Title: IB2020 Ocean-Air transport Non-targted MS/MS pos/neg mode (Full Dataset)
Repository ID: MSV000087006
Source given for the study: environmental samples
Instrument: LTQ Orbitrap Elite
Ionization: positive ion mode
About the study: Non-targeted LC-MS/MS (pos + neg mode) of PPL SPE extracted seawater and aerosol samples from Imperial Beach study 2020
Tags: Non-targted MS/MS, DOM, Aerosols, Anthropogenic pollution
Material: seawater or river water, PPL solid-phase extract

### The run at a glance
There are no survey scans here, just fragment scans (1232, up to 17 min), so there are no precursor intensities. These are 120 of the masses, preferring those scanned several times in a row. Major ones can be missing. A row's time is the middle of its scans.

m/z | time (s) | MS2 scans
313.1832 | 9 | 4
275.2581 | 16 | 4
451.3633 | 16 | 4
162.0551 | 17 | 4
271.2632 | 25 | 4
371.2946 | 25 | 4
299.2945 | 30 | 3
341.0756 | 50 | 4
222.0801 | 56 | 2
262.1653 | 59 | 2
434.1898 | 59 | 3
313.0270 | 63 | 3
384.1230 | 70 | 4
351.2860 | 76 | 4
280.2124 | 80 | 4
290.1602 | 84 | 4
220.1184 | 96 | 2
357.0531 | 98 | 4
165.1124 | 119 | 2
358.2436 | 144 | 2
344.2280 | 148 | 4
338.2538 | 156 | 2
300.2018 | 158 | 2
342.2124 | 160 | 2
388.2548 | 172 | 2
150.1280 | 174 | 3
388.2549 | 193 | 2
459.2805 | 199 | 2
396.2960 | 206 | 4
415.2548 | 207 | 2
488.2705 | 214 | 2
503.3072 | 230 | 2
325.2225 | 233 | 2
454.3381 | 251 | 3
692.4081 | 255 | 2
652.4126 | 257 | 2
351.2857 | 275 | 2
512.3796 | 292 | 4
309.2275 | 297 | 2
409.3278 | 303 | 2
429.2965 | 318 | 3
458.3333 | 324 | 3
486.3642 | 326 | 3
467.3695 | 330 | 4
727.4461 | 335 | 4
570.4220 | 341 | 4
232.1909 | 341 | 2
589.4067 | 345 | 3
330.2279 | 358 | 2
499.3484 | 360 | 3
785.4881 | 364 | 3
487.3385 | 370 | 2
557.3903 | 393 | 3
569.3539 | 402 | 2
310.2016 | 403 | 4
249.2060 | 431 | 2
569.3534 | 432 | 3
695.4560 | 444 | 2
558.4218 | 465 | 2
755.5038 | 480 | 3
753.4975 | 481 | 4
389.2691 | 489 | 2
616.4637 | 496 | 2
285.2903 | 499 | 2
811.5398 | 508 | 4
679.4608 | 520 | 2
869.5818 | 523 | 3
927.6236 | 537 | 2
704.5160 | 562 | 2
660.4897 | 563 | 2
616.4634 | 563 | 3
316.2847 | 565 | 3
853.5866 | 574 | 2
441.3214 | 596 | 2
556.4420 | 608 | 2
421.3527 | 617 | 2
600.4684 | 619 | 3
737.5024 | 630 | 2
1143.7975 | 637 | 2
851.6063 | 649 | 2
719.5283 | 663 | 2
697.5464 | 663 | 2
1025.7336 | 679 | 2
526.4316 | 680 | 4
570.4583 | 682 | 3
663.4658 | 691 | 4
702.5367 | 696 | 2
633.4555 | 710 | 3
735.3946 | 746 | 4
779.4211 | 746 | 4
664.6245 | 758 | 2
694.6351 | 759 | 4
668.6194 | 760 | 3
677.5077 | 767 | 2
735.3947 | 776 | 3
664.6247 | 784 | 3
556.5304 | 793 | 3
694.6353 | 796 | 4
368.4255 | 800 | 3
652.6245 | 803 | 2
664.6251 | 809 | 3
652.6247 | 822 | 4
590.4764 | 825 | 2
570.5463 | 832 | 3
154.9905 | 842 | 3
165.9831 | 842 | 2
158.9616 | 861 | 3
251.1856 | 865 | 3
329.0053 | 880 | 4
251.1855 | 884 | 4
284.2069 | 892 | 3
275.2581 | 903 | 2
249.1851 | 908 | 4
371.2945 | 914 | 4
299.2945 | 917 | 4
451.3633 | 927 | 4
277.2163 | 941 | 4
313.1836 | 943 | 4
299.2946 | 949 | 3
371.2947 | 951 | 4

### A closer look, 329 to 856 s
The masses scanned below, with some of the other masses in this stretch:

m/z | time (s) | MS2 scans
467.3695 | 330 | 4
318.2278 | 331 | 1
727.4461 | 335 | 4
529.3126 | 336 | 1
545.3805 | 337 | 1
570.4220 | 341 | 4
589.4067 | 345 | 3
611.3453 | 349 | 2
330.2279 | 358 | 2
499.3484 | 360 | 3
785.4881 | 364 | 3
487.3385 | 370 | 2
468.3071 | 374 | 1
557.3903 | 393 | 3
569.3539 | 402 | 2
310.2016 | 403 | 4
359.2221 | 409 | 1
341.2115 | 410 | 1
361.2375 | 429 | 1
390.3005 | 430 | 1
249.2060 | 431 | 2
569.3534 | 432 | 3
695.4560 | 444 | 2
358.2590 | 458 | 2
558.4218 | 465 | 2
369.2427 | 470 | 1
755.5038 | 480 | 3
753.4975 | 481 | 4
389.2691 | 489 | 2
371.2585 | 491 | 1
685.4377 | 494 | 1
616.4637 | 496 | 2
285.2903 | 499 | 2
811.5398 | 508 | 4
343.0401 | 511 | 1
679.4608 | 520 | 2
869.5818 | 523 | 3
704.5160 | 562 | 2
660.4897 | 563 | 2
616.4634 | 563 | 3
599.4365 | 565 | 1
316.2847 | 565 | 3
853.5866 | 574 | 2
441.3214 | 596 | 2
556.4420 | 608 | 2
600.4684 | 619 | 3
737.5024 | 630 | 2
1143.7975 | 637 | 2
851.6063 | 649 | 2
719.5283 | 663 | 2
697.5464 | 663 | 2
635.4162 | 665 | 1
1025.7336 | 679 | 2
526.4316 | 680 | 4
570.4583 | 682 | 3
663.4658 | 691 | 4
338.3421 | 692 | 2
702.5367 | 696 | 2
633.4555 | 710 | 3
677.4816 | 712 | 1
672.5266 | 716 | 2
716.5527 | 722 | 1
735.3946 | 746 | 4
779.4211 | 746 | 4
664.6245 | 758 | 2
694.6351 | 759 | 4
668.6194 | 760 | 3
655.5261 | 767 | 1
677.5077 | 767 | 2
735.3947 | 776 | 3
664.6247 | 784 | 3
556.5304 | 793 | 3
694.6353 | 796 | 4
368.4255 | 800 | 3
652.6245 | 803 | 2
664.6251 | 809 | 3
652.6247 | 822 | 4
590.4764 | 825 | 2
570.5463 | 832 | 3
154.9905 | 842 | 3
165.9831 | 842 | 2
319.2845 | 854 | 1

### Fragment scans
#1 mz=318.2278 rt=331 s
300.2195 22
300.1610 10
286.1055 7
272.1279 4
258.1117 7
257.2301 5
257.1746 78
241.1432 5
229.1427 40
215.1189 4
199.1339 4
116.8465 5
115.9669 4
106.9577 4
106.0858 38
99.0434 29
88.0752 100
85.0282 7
Likely formula C16H31NO5 ([M+H]+, ion C16H32NO5+).
Peak formulas, by exact mass:
m/z 257.1746 C14H25O4+ (C2H7NO lost)
m/z 241.1432 C13H21O4+
m/z 229.1427 C12H21O4+ (C4H11NO lost)
m/z 106.0858 C4H12NO2+
m/z 99.0434 C5H7O2+
m/z 88.0752 C4H10NO+
m/z 85.0282 C4H5O2+
Chance of each structure for C16H31NO5 [M+H]+:
0.20 O=C(O)CCCCCCCCCCC(=O)OCCNCCO (in silico)
0.80 none of these

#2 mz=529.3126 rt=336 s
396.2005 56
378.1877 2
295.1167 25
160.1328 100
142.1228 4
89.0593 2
Small ions: 160.1328 C8H18NO2+. Tentative formulas, best first: C26H45N2O9+ 0.42.

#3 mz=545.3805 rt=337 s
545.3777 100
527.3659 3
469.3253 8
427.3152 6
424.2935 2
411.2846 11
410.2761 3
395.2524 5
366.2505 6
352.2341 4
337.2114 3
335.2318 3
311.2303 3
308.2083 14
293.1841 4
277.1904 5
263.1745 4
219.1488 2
Not annotated.

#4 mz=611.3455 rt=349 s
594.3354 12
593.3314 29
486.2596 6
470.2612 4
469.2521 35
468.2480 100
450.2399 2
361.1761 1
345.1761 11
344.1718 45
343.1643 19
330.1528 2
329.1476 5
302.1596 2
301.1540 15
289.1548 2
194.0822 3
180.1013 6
Likely formula C33H46N4O7 ([M+H]+, ion C33H47N4O7+). Class: Tetrapyrroles and derivatives.
Peak formulas, by exact mass:
m/z 593.3314 C33H45N4O6+ (H2O lost)
m/z 468.2480 C26H34N3O5+ (C7H13NO2 lost)
m/z 344.1718 C19H24N2O4+•
m/z 343.1643 C19H23N2O4+
m/z 329.1476 C18H21N2O4+
m/z 301.1540 C17H21N2O3+
m/z 180.1013 C10H14NO2+
Chance of each structure for C33H46N4O7 [M+H]+:
0.05 CCC1C(C=C2NC(Cc3[nH]c(CC4NC(=O)C(C(C)O)=C4C)c(C)c3CCC(=O)O)=C(CCC(=O)O)C2C)NC(=O)C1C
0.05 CC=C1C(O)NC(Cc2[nH]c(C=c3[nH]c(=C(O)C4NC(=O)C(C)C4CC)c(C)c3CCC(=O)O)c(CCC(=O)O)c2C)C1C
0.90 none of these

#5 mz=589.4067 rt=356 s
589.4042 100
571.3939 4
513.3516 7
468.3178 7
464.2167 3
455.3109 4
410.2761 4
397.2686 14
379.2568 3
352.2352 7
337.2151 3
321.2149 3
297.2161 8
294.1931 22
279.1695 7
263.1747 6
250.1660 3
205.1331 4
Losses from the precursor: H2O to 571.3939.

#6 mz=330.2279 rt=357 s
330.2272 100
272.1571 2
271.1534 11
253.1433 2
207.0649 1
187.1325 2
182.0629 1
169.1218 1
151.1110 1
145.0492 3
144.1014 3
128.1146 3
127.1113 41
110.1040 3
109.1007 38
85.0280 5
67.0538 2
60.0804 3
Composition C17H32NO5+; not identified further.
Peak formulas, by exact mass:
m/z 330.2272 precursor
m/z 271.1534 C14H23O5+ (C3H9N lost)
m/z 253.1433 C14H21O4+
m/z 187.1325 C10H19O3+ (C7H13NO2 lost)
m/z 145.0492 C6H9O4+ (C11H23NO lost)
m/z 144.1014 C7H14NO2+ (C10H18O3 lost)
m/z 127.1113 C8H15O+
m/z 109.1007 C8H13+
m/z 85.0280 C4H5O2+
m/z 67.0538 C5H7+
m/z 60.0804 C3H10N+

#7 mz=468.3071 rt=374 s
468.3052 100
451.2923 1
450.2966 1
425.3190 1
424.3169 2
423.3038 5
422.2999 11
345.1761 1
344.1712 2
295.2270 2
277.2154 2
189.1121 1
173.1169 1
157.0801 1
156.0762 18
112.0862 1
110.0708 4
Likely formula C24H41N3O6 ([M+H]+, ion C24H42N3O6+).
Peak formulas, by exact mass:
m/z 468.3052 precursor
m/z 422.2999 C23H40N3O4+ (CH2O2 lost)
m/z 277.2154 C18H29O2+ (C6H13N3O4 lost)
m/z 156.0762 C6H10N3O2+
m/z 112.0862 C5H10N3+
m/z 110.0708 C5H8N3+

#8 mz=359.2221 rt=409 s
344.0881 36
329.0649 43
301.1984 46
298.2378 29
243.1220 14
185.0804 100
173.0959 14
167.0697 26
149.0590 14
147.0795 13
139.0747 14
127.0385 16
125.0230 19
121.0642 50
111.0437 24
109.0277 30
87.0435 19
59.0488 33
Likely formula C22H30O4 ([M+H]+, ion C22H31O4+).
Peak formulas, by exact mass:
m/z 185.0804 C9H13O4+ (C13H18 lost)
m/z 173.0959 C12H13O+ (C10H18O3 lost)
m/z 167.0697 C9H11O3+ (C13H20O lost)
m/z 149.0590 C9H9O2+
m/z 147.0795 C10H11O+
m/z 139.0747 C8H11O2+
m/z 127.0385 C6H7O3+
m/z 125.0230 C6H5O3+
m/z 121.0642 C8H9O+
m/z 111.0437 C6H7O2+
m/z 109.0277 C6H5O2+
m/z 87.0435 C4H7O2+
m/z 59.0488 C3H7O+

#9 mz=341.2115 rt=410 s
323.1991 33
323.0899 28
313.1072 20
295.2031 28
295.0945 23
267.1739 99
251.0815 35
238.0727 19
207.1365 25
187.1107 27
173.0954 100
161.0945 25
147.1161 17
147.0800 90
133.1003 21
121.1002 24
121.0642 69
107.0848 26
Composition C22H29O3+; not identified further. Class: Steroids and steroid derivatives.
Peak formulas, by exact mass:
m/z 323.1991 C22H27O2+ (H2O lost)
m/z 267.1739 C19H23O+ (C3H6O2 lost)
m/z 207.1365 C13H19O2+ (C9H10O lost)
m/z 187.1107 C13H15O+ (C9H14O2 lost)
m/z 173.0954 C12H13O+ (C10H16O2 lost)
m/z 161.0945 C11H13O+ (C11H16O2 lost)
m/z 147.1161 C11H15+ (C11H14O3 lost)
m/z 147.0800 C10H11O+ (C12H18O2 lost)
m/z 121.1002 C9H13+
m/z 121.0642 C8H9O+
m/z 107.0848 C8H11+

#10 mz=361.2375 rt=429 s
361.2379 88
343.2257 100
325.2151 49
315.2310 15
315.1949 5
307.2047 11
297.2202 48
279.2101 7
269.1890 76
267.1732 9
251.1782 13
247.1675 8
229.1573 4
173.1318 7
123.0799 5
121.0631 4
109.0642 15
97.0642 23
Likely formula C22H32O4 ([M+H]+, ion C22H33O4+). Class: Steroids and steroid derivatives.
Peak formulas, by exact mass:
m/z 361.2379 precursor
m/z 343.2257 C22H31O3+ (H2O lost)
m/z 325.2151 C22H29O2+ (2 H2O lost)
m/z 315.2310 C21H31O2+ (CH2O2 lost)
m/z 315.1949 C20H27O3+ (C2H6O lost)
m/z 307.2047 C22H27O+ (3 H2O lost)
m/z 297.2202 C21H29O+ (CH2O2 + H2O lost)
m/z 279.2101 C21H27+
m/z 269.1890 C19H25O+ (C3H8O3 lost)
m/z 267.1732 C19H23O+
m/z 251.1782 C19H23+
m/z 247.1675 C16H23O2+ (C6H10O2 lost)
m/z 229.1573 C16H21O+ (C6H12O3 lost)
m/z 173.1318 C13H17+ (C9H16O4 lost)
m/z 123.0799 C8H11O+
m/z 109.0642 C7H9O+
m/z 97.0642 C6H9O+
Chance of each structure for C22H32O4 [M+H]+:
0.10 9alpha-hydroxy-3-oxo-23,24-bisnorchol-4-en-22-oate, CC(C(=O)O)C1CCC2C3CCC4=CC(=O)CCC4(C)C3(O)CCC12C
0.03 CC(C(=O)O)C1CC2=CC(=O)CCC2(C)C2CCC3(C)C(O)CCC3C12
0.87 none of these

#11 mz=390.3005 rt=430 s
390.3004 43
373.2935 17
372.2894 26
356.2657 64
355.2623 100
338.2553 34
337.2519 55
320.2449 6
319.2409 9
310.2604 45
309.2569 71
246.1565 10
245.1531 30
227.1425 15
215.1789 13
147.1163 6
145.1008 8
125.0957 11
Likely formula C24H39NO3 ([M+H]+, ion C24H40NO3+). Class: Steroids and steroid derivatives.
Peak formulas, by exact mass:
m/z 390.3004 precursor
m/z 372.2894 C24H38NO2+ (H2O lost)
m/z 355.2623 C24H35O2+ (H2O + NH3 lost)
m/z 337.2519 C24H33O+ (2 H2O + NH3 lost)
m/z 319.2409 C24H31+
m/z 309.2569 C23H33+
m/z 245.1531 C16H21O2+ (C8H19NO lost)
m/z 215.1789 C16H23+ (C8H17NO3 lost)
m/z 147.1163 C11H15+
m/z 145.1008 C11H13+
m/z 125.0957 C8H13O+

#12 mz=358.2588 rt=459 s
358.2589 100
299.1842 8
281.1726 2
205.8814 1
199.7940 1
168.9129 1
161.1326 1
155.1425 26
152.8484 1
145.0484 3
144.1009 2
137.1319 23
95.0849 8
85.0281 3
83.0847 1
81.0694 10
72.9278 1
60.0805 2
Composition C19H36NO5+; not identified further.
Peak formulas, by exact mass:
m/z 358.2589 precursor
m/z 299.1842 C16H27O5+ (C3H9N lost)
m/z 281.1726 C16H25O4+
m/z 155.1425 C10H19O+
m/z 145.0484 C6H9O4+
m/z 144.1009 C7H14NO2+
m/z 137.1319 C10H17+
m/z 95.0849 C7H11+
m/z 85.0281 C4H5O2+
m/z 81.0694 C6H9+
m/z 60.0805 C3H10N+

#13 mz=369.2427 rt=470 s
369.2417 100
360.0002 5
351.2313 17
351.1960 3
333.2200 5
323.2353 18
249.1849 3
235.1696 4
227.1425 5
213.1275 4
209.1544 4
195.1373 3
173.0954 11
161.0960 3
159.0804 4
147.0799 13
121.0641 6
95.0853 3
Composition C24H33O3+; not identified further. Class: Steroids and steroid derivatives.
Peak formulas, by exact mass:
m/z 369.2417 precursor
m/z 351.2313 C24H31O2+ (H2O lost)
m/z 333.2200 C24H29O+ (2 H2O lost)
m/z 323.2353 C23H31O+ (CH2O2 lost)
m/z 249.1849 C16H25O2+ (C8H8O lost)
m/z 227.1425 C16H19O+ (C8H14O2 lost)
m/z 213.1275 C15H17O+ (C9H16O2 lost)
m/z 195.1373 C12H19O2+ (C12H14O lost)
m/z 173.0954 C12H13O+ (C12H20O2 lost)
m/z 161.0960 C11H13O+
m/z 159.0804 C11H11O+
m/z 147.0799 C10H11O+
m/z 121.0641 C8H9O+
m/z 95.0853 C7H11+

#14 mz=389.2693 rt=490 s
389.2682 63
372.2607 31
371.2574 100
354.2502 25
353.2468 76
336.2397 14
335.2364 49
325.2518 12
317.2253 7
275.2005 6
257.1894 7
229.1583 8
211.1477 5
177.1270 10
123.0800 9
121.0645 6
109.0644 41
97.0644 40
Tentatively 12beta-Hydroxy-3-oxochol-4-en-24-oic Acid, CC(CCC(=O)O)C1CCC2C3CCC4=CC(=O)CCC4(C)C3CC(O)C12C or a related isomer (C24H36O4, [M+H]+). Class: Steroids and steroid derivatives.
Peak formulas, by exact mass:
m/z 389.2682 precursor
m/z 371.2574 C24H35O3+ (H2O lost)
m/z 353.2468 C24H33O2+ (2 H2O lost)
m/z 335.2364 C24H31O+ (3 H2O lost)
m/z 325.2518 C23H33O+ (CH2O2 + H2O lost)
m/z 317.2253 C24H29+
m/z 257.1894 C18H25O+ (C6H12O3 lost)
m/z 229.1583 C16H21O+ (C8H16O3 lost)
m/z 211.1477 C16H19+ (C8H18O4 lost)
m/z 177.1270 C12H17O+
m/z 123.0800 C8H11O+
m/z 121.0645 C8H9O+
m/z 109.0644 C7H9O+
m/z 97.0644 C6H9O+
Chance of each structure for C24H36O4 [M+H]+:
0.34 12beta-Hydroxy-3-oxochol-4-en-24-oic Acid, CC(CCC(=O)O)C1CCC2C3CCC4=CC(=O)CCC4(C)C3CC(O)C12C
0.05 6beta-Hydroxy-3-oxochol-4-en-24-oic Acid, CC(CCC(=O)O)C1CCC2C3CC(O)C4=CC(=O)CCC4(C)C3CCC12C
0.61 none of these

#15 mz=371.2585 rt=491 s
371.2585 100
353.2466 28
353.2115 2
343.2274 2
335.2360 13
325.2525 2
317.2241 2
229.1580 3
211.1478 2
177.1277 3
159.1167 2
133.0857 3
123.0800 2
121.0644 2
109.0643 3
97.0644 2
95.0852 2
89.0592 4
Appears at about the same time as scan 14, and together they fit one molecule, C24H36O4, as [M+H]+ there and [M+H-H2O]+ here. That would make the ion C24H35O3+.
Peak formulas, by exact mass:
m/z 371.2585 precursor
m/z 353.2466 C24H33O2+ (H2O lost)
m/z 335.2360 C24H31O+ (2 H2O lost)
m/z 317.2241 C24H29+ (3 H2O lost)
m/z 229.1580 C16H21O+ (C8H14O2 lost)
m/z 211.1478 C16H19+ (C8H16O3 lost)
m/z 159.1167 C12H15+
m/z 123.0800 C8H11O+
m/z 121.0644 C8H9O+
m/z 109.0643 C7H9O+
m/z 97.0644 C6H9O+
m/z 95.0852 C7H11+

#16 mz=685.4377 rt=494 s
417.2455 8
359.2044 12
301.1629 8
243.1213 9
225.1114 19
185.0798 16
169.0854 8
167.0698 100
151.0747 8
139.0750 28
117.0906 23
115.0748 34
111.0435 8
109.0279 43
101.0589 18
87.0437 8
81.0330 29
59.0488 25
Tentative formulas, best first: C33H65O14+ 0.76. If right, neutral C33H64O14, [M+H]+. Under C33H65O14+: assigned ions: 359.2044 C18H31O7+, 301.1629 C15H25O6+, 243.1213 C12H19O5+, 225.1114 C12H17O4+, 185.0798 C9H13O4+, 169.0854 C9H13O3+, 167.0698 C9H11O3+, 151.0747 C9H11O2+, 139.0750 C8H11O2+, 117.0906 C6H13O2+, 115.0748 C6H11O2+, 111.0435 C6H7O2+, 109.0279 C6H5O2+, 101.0589 C5H9O2+, 87.0437 C4H7O2+, 81.0330 C5H5O+, 59.0488 C3H7O+.

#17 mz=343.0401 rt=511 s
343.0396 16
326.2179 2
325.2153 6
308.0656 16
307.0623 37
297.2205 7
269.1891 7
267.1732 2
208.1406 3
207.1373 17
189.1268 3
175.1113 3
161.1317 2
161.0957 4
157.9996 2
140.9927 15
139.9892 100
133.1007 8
Likely Boscalid, O=C(Nc1ccccc1-c1ccc(Cl)cc1)c1cccnc1Cl (C18H12Cl2N2O, [M+H]+). Class: Benzene and substituted derivatives.
Peak formulas, by exact mass:
m/z 343.0396 precursor
m/z 307.0623 C18H12ClN2O+ (HCl lost)
m/z 139.9892 C6H3ClNO+
Chance of each structure for C18H12Cl2N2O [M+H]+:
0.88 Boscalid, O=C(Nc1ccccc1-c1ccc(Cl)cc1)c1cccnc1Cl
0.12 none of these

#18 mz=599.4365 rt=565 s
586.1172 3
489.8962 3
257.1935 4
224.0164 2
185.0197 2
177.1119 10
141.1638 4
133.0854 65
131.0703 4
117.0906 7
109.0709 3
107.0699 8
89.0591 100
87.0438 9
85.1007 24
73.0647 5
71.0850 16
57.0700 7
Tentatively CCCCCCCCCCOCCOCCOCCOCCOCCOCCOCCOCCOCCOCCO or a related isomer (C30H62O11, [M+H]+). Class: Organooxygen compounds.
Peak formulas, by exact mass:
m/z 177.1119 C8H17O4+
m/z 117.0906 C6H13O2+
m/z 107.0699 C4H11O3+
m/z 89.0591 C4H9O2+
m/z 87.0438 C4H7O2+
m/z 85.1007 C6H13+
m/z 73.0647 C4H9O+
m/z 71.0850 C5H11+
m/z 57.0700 C4H9+

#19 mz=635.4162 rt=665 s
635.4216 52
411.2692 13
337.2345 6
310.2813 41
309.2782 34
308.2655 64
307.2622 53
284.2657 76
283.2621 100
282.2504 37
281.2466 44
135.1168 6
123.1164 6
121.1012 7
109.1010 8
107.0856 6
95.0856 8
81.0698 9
Small ions: 135.1168 C10H15+, 123.1164 C9H15+, 109.1010 C8H13+, 107.0856 C8H11+, 95.0856 C7H11+, 81.0698 C6H9+.

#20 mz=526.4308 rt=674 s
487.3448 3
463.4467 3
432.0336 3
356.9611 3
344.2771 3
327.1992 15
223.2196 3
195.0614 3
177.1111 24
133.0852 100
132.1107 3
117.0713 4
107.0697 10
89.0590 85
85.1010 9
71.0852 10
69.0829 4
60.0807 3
Likely formula C27H56O8 ([M+NH4]+, ion C27H60NO8+). Class: Organooxygen compounds.
Peak formulas, by exact mass:
m/z 327.1992 C14H31O8+ (C13H29N lost)
m/z 107.0697 C4H11O3+
m/z 85.1010 C6H13+
m/z 71.0852 C5H11+
Chance of each structure for C27H56O8 [M+NH4]+:
0.19 CCCCCCCCCCCCCOCCOCCOCCOCCOCCOCCOCCO
0.10 CCCCCCCCCCCC(C)OCCOCCOCCOCCOCCOCCOCCO (in silico)
0.71 none of these

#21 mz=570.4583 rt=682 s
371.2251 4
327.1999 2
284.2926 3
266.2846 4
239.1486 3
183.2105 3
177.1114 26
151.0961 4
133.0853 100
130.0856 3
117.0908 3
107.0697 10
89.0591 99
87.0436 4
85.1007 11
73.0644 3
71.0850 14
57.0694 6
Likely formula C29H60O9 ([M+NH4]+, ion C29H64NO9+). Class: Organooxygen compounds.
Peak formulas, by exact mass:
m/z 371.2251 C16H35O9+ (C13H29N lost)
m/z 177.1114 C8H17O4+
m/z 107.0697 C4H11O3+
m/z 89.0591 C4H9O2+
m/z 87.0436 C4H7O2+
m/z 85.1007 C6H13+
m/z 71.0850 C5H11+
m/z 57.0694 C4H9+
Chance of each structure for C29H60O9 [M+NH4]+:
0.26 CCCCCCCCCCCC(C)OCCOCCOCCOCCOCCOCCOCCOCCO
0.14 CCCCCCCCCCCCCOCCOCCOCCOCCOCCOCCOCCOCCO
0.04 CCCCCCCCCCC(CC)OCCOCCOCCOCCOCCOCCOCCOCCO (in silico)
0.03 CCCCCCC(CCCCCC)OCCOCCOCCOCCOCCOCCOCCOCCO (in silico)
0.53 none of these

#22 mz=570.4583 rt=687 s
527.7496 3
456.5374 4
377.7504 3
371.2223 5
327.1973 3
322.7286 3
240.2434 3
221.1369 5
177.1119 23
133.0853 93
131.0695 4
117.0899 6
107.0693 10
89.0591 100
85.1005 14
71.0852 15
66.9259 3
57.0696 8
Likely formula C29H60O9 ([M+NH4]+, ion C29H64NO9+). Class: Organooxygen compounds.
Peak formulas, by exact mass:
m/z 221.1369 C10H21O5+
m/z 177.1119 C8H17O4+
m/z 131.0695 C6H11O3+
m/z 117.0899 C6H13O2+
m/z 107.0693 C4H11O3+
m/z 89.0591 C4H9O2+
m/z 85.1005 C6H13+
m/z 71.0852 C5H11+
m/z 57.0696 C4H9+
Chance of each structure for C29H60O9 [M+NH4]+:
0.26 CCCCCCCCCCCC(C)OCCOCCOCCOCCOCCOCCOCCOCCO
0.14 CCCCCCCCCCCCCOCCOCCOCCOCCOCCOCCOCCOCCO
0.04 CCCCCCCCCCC(CC)OCCOCCOCCOCCOCCOCCOCCOCCO (in silico)
0.03 CCCCCCC(CCCCCC)OCCOCCOCCOCCOCCOCCOCCOCCO (in silico)
0.53 none of these

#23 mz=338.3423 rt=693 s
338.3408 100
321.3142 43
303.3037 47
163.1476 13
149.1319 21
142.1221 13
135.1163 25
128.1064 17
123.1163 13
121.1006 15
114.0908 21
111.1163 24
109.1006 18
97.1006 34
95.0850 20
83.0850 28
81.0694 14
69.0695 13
[M+H]+ of FA 22:1 amide, C22H43NO; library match, given at the level the spectrum supports. Class: fatty acid amide.
Peak formulas, by exact mass:
m/z 338.3408 precursor
m/z 321.3142 C22H41O+ (NH3 lost)
m/z 303.3037 C22H39+ (H2O + NH3 lost)
m/z 163.1476 C12H19+
m/z 149.1319 C11H17+
m/z 142.1221 C8H16NO+ (C14H28 lost)
m/z 135.1163 C10H15+
m/z 128.1064 C7H14NO+
m/z 123.1163 C9H15+
m/z 121.1006 C9H13+
m/z 114.0908 C6H12NO+
m/z 111.1163 C8H15+
m/z 109.1006 C8H13+
m/z 97.1006 C7H13+
m/z 95.0850 C7H11+
m/z 83.0850 C6H11+
m/z 81.0694 C6H9+

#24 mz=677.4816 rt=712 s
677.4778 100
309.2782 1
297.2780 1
Tentatively CCCCCCCCCCCCCCOCCOCCOCCOCCOCCOCCOCCOCCOCCOCCO or a related isomer (C34H70O11, [M+Na]+). Class: Organooxygen compounds. This ion alone may not settle the call.
Peak formulas, by exact mass:
m/z 677.4778 precursor
m/z 309.2782 C20H37O2+
m/z 297.2780 C19H37O2+

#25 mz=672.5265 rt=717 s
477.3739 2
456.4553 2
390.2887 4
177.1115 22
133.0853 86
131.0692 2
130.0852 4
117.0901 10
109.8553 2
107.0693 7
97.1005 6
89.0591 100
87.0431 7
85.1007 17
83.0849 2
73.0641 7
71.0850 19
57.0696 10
Comes out with scan 24, and the two masses fit one molecule, C34H70O11, as [M+Na]+ there and [M+NH4]+ here. Tentatively CCCCCCCCCCCCCCOCCOCCOCCOCCOCCOCCOCCOCCOCCOCCO or a related isomer (C34H70O11, [M+NH4]+). Class: Organooxygen compounds.
Peak formulas, by exact mass:
m/z 177.1115 C8H17O4+
m/z 117.0901 C6H13O2+
m/z 107.0693 C4H11O3+
m/z 97.1005 C7H13+
m/z 89.0591 C4H9O2+
m/z 87.0431 C4H7O2+
m/z 85.1007 C6H13+
m/z 73.0641 C4H9O+
m/z 71.0850 C5H11+
m/z 57.0696 C4H9+
Chance of each structure for C34H70O11 [M+NH4]+:
0.35 CCCCCCCCCCCCCCOCCOCCOCCOCCOCCOCCOCCOCCOCCOCCO
0.65 none of these

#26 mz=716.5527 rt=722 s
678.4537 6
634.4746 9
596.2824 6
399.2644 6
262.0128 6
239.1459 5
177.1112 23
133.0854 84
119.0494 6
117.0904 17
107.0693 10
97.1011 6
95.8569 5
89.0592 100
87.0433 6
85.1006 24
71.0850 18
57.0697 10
Tentatively CCCCCCCCCCCCCCOCCOCCOCCOCCOCCOCCOCCOCCOCCOCCOCCO or a related isomer (C36H74O12, [M+NH4]+). Class: Organooxygen compounds.
Peak formulas, by exact mass:
m/z 177.1112 C8H17O4+
m/z 119.0494 C8H7O+
m/z 117.0904 C6H13O2+
m/z 107.0693 C4H11O3+
m/z 97.1011 C7H13+
m/z 89.0592 C4H9O2+
m/z 87.0433 C4H7O2+
m/z 85.1006 C6H13+
m/z 71.0850 C5H11+
m/z 57.0697 C4H9+
Chance of each structure for C36H74O12 [M+NH4]+:
0.33 CCCCCCCCCCCCCCOCCOCCOCCOCCOCCOCCOCCOCCOCCOCCOCCO
0.67 none of these

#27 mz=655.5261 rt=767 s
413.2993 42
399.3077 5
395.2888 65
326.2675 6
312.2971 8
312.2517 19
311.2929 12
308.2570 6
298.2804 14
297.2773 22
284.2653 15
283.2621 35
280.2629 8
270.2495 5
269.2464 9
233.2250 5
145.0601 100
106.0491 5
Tentatively CC(C)CCCCCCCCCCCC(=O)OC(CCCCCCCCCCCC(C)C)CC(=O)NCC(=O)NC(CO)C(=O)O or a related isomer (C37H70N2O7, [M+H]+). Class: Carboxylic acids and derivatives.
Peak formulas, by exact mass:
m/z 413.2993 C22H41N2O5+
m/z 399.3077 C23H43O5+
m/z 395.2888 C22H39N2O4+
m/z 326.2675 C19H36NO3+
m/z 312.2517 C18H34NO3+
m/z 311.2929 C20H39O2+
m/z 308.2570 C19H34NO2+
m/z 297.2773 C19H37O2+
m/z 283.2621 C18H35O2+
m/z 280.2629 C18H34NO+
m/z 269.2464 C17H33O2+
m/z 233.2250 C17H29+
m/z 145.0601 C5H9N2O3+
m/z 106.0491 C3H8NO3+
Chance of each structure for C37H70N2O7 [M+H]+:
0.29 CC(C)CCCCCCCCCCCC(=O)OC(CCCCCCCCCCCC(C)C)CC(=O)NCC(=O)NC(CO)C(=O)O
0.06 NAGlySer 15:0/17:0, CCCCCCCCCCCCCCC(=O)OC(CCCCCCCC)CCCCCCCC(=O)NCC(=O)NC(CO)C(=O)O
0.65 none of these

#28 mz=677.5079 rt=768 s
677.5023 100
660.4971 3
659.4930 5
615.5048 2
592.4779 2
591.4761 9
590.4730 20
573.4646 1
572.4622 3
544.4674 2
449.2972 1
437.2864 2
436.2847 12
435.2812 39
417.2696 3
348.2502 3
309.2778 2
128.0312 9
Comes out with scan 27, and the two masses fit one molecule, C37H70N2O7, as [M+H]+ there and [M+Na]+ here. That would make the ion C37H70N2NaO7+.
Peak formulas, by exact mass:
m/z 677.5023 precursor
m/z 659.4930 C37H68N2NaO6+ (H2O lost)
m/z 615.5048 C36H68N2NaO4+ (CH2O3 lost)
m/z 590.4730 C34H65NNaO5+ (C3H5NO2 lost)
m/z 572.4622 C34H63NNaO4+ (C3H7NO3 lost)
m/z 544.4674 C33H63NNaO3+ (C4H7NO4 lost)
m/z 435.2812 C22H40N2NaO5+
m/z 417.2696 C22H38N2NaO4+
m/z 348.2502 C19H35NNaO3+
m/z 309.2778 C20H37O2+
m/z 128.0312 C3H7NNaO3+
Chance of each structure for C37H70N2O7 [M+Na]+:
0.48 CC(C)CCCCCCCCCCCC(=O)OC(CCCCCCCCCCCC(C)C)CC(=O)NCC(=O)NC(CO)C(=O)O
0.07 NAGlySer 15:0/17:0, CCCCCCCCCCCCCCC(=O)OC(CCCCCCCC)CCCCCCCC(=O)NCC(=O)NC(CO)C(=O)O
0.05 CCCC(C)CCCCCCCCCC(CC(=O)NCC(=O)NC(CO)C(=O)O)OC(=O)CCCCCCCCCCCC(C)C
0.40 none of these

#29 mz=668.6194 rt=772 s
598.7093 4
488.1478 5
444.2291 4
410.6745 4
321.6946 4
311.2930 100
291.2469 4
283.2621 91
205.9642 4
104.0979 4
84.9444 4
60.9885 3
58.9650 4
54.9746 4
Composition C41H82NO5+; not identified further.
Peak formulas, by exact mass:
m/z 311.2930 C20H39O2+
m/z 283.2621 C18H35O2+

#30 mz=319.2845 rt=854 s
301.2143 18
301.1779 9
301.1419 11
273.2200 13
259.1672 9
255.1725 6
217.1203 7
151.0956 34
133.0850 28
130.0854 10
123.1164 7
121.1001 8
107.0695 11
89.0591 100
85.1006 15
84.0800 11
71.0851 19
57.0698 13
Small ions: 107.0695 C4H11O3+, 89.0591 C4H9O2+, 85.1006 C6H13+, 84.0800 C5H10N+, 71.0851 C5H11+, 57.0698 C4H9+.

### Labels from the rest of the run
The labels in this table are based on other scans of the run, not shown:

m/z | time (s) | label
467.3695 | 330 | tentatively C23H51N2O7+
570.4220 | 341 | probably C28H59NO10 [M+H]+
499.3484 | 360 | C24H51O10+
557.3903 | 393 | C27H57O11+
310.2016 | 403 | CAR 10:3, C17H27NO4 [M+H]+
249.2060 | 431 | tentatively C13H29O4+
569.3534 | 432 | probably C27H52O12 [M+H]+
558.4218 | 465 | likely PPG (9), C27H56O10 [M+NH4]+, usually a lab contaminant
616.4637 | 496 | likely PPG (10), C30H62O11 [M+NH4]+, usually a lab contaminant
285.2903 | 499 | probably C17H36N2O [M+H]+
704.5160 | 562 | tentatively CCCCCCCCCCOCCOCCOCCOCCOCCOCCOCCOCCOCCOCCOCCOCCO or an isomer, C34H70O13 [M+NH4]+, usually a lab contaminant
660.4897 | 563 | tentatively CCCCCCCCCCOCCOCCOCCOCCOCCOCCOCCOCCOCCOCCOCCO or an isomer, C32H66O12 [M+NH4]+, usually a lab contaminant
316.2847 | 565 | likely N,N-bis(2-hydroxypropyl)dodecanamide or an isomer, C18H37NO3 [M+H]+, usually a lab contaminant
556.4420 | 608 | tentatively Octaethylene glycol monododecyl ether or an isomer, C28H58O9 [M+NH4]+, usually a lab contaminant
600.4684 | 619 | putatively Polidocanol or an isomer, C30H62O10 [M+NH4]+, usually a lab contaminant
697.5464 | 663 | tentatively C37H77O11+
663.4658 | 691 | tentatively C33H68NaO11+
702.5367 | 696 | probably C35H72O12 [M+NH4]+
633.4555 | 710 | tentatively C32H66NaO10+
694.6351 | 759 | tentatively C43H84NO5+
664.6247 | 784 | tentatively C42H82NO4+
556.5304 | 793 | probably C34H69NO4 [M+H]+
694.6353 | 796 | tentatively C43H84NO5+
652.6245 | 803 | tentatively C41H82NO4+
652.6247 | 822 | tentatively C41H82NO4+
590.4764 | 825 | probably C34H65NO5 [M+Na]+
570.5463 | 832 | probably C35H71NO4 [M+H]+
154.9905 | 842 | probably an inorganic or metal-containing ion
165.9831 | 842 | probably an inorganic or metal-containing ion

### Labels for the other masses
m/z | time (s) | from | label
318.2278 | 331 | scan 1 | probably C16H31NO5 [M+H]+
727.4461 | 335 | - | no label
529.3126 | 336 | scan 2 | no label
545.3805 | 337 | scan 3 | no label
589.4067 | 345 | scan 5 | no label
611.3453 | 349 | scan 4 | probably C33H46N4O7 [M+H]+
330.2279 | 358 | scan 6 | C17H32NO5+
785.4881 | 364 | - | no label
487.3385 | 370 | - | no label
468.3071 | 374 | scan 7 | probably C24H41N3O6 [M+H]+
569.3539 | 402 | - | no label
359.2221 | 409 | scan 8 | probably C22H30O4 [M+H]+
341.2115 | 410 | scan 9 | C22H29O3+
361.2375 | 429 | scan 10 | probably C22H32O4 [M+H]+
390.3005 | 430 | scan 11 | probably C24H39NO3 [M+H]+
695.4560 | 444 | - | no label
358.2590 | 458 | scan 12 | C19H36NO5+
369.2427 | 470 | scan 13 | C24H33O3+
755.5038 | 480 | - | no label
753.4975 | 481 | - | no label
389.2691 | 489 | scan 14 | tentatively 12beta-Hydroxy-3-oxochol-4-en-24-oic Acid or an isomer, C24H36O4 [M+H]+
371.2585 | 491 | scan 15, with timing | probably [M+H-H2O]+ of the molecule that gives 389.2691 (tentatively 12beta-Hydroxy-3-oxochol-4-en-24-oic Acid or an isomer)
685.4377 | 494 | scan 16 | no label
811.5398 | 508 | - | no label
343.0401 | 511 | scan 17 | likely Boscalid, C18H12Cl2N2O [M+H]+
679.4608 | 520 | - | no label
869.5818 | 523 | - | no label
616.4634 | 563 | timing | probably [M+NH4]+ of the molecule that gives 599.4365 (tentatively CCCCCCCCCCOCCOCCOCCOCCOCCOCCOCCOCCOCCOCCO or an isomer), usually a lab contaminant
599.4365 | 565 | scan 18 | tentatively CCCCCCCCCCOCCOCCOCCOCCOCCOCCOCCOCCOCCOCCO or an isomer, C30H62O11 [M+H]+, usually a lab contaminant
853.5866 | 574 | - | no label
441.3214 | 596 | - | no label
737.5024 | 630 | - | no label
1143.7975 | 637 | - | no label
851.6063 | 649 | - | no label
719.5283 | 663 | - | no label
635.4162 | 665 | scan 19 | no label
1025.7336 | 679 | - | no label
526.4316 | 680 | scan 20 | probably C27H56O8 [M+NH4]+
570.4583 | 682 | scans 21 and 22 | probably C29H60O9 [M+NH4]+
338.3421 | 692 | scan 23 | putatively FA 22:1 amide, C22H43NO [M+H]+, usually a lab contaminant
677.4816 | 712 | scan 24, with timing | probably [M+Na]+ of the molecule that gives 672.5266 (C34H70O11), usually a lab contaminant
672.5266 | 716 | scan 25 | tentatively CCCCCCCCCCCCCCOCCOCCOCCOCCOCCOCCOCCOCCOCCOCCO or an isomer, C34H70O11 [M+NH4]+, usually a lab contaminant
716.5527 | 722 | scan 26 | tentatively CCCCCCCCCCCCCCOCCOCCOCCOCCOCCOCCOCCOCCOCCOCCOCCO or an isomer, C36H74O12 [M+NH4]+, usually a lab contaminant
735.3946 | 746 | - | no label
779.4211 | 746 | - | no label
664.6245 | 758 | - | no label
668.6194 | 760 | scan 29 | C41H82NO5+
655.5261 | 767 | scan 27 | tentatively CC(C)CCCCCCCCCCCC(=O)OC(CCCCCCCCCCCC(C)C)CC(=O)NCC(=O)NC(CO)C(=O)O or an isomer, C37H70N2O7 [M+H]+
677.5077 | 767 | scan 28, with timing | probably [M+Na]+ of the molecule that gives 655.5261 (C37H70N2O7)
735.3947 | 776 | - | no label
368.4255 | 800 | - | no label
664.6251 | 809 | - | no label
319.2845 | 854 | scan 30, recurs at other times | no label (perhaps background, or a peak's tail)

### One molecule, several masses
- At 489 s, 2 masses probably come from one molecule, tentatively 12beta-Hydroxy-3-oxochol-4-en-24-oic Acid or an isomer (C24H36O4): 389.2691 [M+H]+ and 371.2585 [M+H-H2O]+.
- At 565 s, 2 masses probably come from one molecule, tentatively CCCCCCCCCCOCCOCCOCCOCCOCCOCCOCCOCCOCCOCCO or an isomer (C30H62O11), usually a lab contaminant: 599.4365 [M+H]+ and 616.4634 [M+NH4]+.
- At 716 s, 2 masses probably come from one molecule, tentatively CCCCCCCCCCCCCCOCCOCCOCCOCCOCCOCCOCCOCCOCCOCCO or an isomer (C34H70O11), usually a lab contaminant: 672.5266 [M+NH4]+ and 677.4816 [M+Na]+.
- At 767 s, 2 masses probably come from one molecule, tentatively CC(C)CCCCCCCCCCCC(=O)OC(CCCCCCCCCCCC(C)C)CC(=O)NCC(=O)NC(CO)C(=O)O or an isomer (C37H70N2O7): 655.5261 [M+H]+ and 677.5077 [M+Na]+.